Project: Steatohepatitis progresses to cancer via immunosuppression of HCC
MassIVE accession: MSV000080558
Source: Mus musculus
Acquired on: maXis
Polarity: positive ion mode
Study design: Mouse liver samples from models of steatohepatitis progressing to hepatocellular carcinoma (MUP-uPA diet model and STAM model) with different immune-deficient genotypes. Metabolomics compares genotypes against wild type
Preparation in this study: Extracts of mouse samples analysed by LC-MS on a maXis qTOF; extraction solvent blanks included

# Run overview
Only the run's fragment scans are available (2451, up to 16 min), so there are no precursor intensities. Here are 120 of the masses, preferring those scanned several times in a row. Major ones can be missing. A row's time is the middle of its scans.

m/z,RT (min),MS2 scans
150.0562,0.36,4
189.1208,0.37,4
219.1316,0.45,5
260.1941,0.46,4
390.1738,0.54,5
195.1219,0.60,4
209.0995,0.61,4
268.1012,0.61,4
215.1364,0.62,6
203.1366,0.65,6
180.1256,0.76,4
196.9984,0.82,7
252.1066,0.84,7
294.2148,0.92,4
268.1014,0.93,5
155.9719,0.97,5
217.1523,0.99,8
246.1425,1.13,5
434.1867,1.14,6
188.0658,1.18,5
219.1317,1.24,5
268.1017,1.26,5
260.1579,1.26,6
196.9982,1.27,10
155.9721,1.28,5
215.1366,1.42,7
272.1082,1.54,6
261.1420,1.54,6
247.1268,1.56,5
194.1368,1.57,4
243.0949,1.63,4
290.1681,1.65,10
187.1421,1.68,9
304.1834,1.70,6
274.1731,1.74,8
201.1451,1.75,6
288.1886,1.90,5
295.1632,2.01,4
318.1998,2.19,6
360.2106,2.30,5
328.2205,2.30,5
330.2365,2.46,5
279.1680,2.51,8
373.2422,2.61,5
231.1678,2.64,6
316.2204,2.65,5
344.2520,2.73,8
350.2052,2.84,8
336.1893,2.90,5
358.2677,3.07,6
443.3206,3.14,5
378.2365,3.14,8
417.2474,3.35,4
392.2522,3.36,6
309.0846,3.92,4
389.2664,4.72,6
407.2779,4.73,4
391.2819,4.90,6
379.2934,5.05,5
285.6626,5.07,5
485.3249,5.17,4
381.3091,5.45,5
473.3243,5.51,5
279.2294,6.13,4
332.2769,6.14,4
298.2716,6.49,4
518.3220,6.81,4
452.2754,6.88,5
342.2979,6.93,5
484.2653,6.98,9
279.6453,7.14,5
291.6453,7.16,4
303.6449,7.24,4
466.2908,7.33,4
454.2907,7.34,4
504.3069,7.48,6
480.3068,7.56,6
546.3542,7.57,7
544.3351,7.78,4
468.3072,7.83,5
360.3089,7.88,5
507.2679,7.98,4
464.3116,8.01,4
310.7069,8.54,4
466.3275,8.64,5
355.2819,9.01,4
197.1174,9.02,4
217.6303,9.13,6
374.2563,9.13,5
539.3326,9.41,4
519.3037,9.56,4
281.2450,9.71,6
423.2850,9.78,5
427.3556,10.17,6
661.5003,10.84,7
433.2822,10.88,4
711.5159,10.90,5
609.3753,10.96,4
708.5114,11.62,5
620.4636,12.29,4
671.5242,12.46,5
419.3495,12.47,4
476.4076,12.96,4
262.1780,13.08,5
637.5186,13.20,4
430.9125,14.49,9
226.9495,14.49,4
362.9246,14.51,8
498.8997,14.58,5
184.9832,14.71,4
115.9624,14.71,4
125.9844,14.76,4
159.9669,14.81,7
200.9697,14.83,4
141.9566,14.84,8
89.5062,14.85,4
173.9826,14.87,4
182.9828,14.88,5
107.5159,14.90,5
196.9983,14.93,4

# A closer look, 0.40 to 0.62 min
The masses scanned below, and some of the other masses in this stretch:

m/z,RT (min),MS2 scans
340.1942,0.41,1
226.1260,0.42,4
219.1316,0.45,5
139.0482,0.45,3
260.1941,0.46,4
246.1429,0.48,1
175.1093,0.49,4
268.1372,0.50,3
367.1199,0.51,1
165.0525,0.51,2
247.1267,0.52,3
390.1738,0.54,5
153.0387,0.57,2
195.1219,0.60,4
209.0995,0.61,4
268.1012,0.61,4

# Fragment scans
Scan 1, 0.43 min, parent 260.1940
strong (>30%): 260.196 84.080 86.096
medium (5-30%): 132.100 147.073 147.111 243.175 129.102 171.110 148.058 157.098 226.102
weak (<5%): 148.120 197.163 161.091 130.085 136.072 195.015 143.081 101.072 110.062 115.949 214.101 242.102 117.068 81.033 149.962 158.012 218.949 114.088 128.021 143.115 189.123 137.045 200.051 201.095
Likely formula C12H25N3O3 ([M+H]+, ion C12H26N3O3+). A better scan would help confirm this. (p = 0.71)

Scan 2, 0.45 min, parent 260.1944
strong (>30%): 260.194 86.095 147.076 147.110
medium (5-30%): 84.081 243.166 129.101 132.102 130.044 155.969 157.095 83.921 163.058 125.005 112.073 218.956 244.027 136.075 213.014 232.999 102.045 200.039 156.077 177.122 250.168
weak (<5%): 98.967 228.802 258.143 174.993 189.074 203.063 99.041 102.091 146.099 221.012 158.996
Tentative composition C12H26N3O3+. A better scan would help confirm this.

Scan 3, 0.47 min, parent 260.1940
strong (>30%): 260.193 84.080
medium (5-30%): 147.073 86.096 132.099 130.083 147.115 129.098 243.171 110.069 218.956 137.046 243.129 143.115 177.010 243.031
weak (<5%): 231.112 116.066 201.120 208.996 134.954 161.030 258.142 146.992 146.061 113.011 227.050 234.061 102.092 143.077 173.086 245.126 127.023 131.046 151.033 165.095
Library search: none. No formula scored well. Mass differences fit C3H9N to 201.120. Low-mass fragments fit 86.096 C5H12N+, 84.080 C5H10N+. Often a marker: 86.096 (leucine or isoleucine immonium), 84.080 (lysine or pipecolate immonium); isomers are possible.

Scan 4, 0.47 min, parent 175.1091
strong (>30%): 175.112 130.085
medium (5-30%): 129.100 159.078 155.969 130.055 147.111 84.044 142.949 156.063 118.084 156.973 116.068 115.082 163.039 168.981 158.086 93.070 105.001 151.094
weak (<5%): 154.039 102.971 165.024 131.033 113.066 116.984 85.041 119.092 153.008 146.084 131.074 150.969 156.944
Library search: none. No formula scored well. Low-mass fragments fit 93.070 C7H9+, 85.041 C3H5N2O+.

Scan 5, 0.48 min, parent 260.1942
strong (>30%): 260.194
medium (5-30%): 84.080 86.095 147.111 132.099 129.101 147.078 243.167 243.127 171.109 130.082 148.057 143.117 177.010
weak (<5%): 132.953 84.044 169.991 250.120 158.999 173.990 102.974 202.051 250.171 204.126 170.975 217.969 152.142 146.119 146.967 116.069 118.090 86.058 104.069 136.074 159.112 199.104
[M+H]+ of C12H25N3O3; a weak lead is H-Lys-Leu-OH, CC(C)CC(NC(=O)C(N)CCCCN)C(=O)O or something close to it. (p = 0.52) Likely class: Carboxylic acids and derivatives. A better scan would help confirm this.

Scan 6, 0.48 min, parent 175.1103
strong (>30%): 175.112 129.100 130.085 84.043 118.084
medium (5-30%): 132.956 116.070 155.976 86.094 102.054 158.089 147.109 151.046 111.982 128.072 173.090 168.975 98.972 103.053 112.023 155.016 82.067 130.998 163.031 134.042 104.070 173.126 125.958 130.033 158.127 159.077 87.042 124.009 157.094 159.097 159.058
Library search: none. No formula scored well.

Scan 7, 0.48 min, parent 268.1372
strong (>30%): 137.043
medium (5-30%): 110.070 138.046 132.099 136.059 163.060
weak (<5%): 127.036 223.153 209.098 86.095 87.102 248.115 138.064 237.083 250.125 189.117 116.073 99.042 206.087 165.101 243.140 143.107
Tentative composition C10H22NO7+. Another ion of the same compound would help confirm this. (p = 0.54)

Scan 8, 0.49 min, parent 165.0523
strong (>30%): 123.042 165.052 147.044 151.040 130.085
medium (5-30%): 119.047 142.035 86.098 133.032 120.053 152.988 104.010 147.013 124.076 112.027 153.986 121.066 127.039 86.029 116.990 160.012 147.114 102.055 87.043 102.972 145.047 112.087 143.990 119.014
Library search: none. No formula scored well. Mass differences fit C2H2O to 123.042, CH2O2 to 119.047. Low-mass fragments fit 102.055 C4H8NO2+, 87.043 C4H7O2+.

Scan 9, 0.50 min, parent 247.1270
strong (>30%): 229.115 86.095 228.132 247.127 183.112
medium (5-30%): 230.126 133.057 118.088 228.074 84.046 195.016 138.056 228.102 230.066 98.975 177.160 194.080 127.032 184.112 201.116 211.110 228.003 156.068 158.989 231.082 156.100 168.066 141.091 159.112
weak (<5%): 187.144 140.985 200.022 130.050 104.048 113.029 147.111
Ion formula C10H19N2O5+; adduct and structure open. A better scan would help confirm this.

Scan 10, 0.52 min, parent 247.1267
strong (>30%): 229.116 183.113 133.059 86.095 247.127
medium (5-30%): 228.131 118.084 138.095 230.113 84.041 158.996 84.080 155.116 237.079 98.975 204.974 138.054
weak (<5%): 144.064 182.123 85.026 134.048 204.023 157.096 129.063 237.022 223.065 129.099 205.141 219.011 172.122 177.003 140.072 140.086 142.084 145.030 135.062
Fragments: 229.116 C10H17N2O4+, 183.113 C9H15N2O2+, 133.059 C4H9N2O3+, 86.095 C5H12N+. [M+H]+ of C10H18N2O5; a weak lead is H-glu-val-oh, CC(C)C(NC(=O)C(N)CCC(=O)O)C(=O)O or something close to it. (p = 0.52) Likely class: Carboxylic acids and derivatives.

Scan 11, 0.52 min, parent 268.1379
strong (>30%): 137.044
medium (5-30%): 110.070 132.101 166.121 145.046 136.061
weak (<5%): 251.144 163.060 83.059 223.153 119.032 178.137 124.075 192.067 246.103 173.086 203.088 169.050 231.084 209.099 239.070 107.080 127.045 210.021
Tentative composition C11H18N5O3+. A better scan would help confirm this. Some main peaks are unassigned, so the spectrum may be mixed.

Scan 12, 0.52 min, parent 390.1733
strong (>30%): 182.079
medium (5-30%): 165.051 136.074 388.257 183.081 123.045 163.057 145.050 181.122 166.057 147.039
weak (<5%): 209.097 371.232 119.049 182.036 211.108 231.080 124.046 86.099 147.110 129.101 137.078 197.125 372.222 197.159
Assigned product ions: 209.097 C15H13O+, 181.122 C11H17O2+, 145.050 C6H9O4+, 136.074 C8H10NO+, 123.045 C7H7O2+. Tentative composition C17H28NO9+. (p = 0.56)

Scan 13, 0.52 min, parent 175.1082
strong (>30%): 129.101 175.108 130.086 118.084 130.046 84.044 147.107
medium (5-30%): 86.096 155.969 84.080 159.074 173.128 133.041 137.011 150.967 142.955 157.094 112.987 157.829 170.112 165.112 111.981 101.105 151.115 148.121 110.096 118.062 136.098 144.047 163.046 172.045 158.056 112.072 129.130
Ion formula C7H15N2O3+; adduct and structure open. A better scan would help confirm this.

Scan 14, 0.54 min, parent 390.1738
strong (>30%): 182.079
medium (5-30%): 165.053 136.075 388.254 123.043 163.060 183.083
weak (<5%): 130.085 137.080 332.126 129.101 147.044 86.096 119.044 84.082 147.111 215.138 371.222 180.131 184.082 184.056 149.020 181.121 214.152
Fragments: 165.053 C9H9O3+, 163.060 C6H11O5+, 136.075 C8H10NO+, 123.043 C7H7O2+. Tentative composition C17H28NO9+. (p = 0.56)

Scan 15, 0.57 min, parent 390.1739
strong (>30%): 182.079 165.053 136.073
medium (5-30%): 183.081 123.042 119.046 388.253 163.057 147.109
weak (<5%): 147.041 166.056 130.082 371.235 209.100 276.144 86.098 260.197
Fragments: 165.053 C9H9O3+, 123.042 C7H7O2+. Tentative composition C17H28NO9+. (p = 0.56)

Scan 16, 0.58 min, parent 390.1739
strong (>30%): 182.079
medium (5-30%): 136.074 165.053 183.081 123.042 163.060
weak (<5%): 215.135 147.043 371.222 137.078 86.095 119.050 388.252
Tentative composition C17H28NO9+. (p = 0.56)

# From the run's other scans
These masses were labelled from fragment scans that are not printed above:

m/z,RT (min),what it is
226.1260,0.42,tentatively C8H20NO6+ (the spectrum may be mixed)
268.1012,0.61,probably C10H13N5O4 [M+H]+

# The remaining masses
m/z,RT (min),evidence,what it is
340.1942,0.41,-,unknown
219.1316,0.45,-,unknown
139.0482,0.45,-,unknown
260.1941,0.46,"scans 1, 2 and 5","tentatively H-Lys-Leu-OH or an isomer, C12H25N3O3 [M+H]+"
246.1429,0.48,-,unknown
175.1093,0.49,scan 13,probably C7H15N2O3+
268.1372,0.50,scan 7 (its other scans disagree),tentatively C10H22NO7+
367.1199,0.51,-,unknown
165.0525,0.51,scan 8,unknown
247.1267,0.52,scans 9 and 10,"tentatively H-glu-val-oh or an isomer, C10H18N2O5 [M+H]+"
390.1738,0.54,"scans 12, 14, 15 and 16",tentatively C17H28NO9+
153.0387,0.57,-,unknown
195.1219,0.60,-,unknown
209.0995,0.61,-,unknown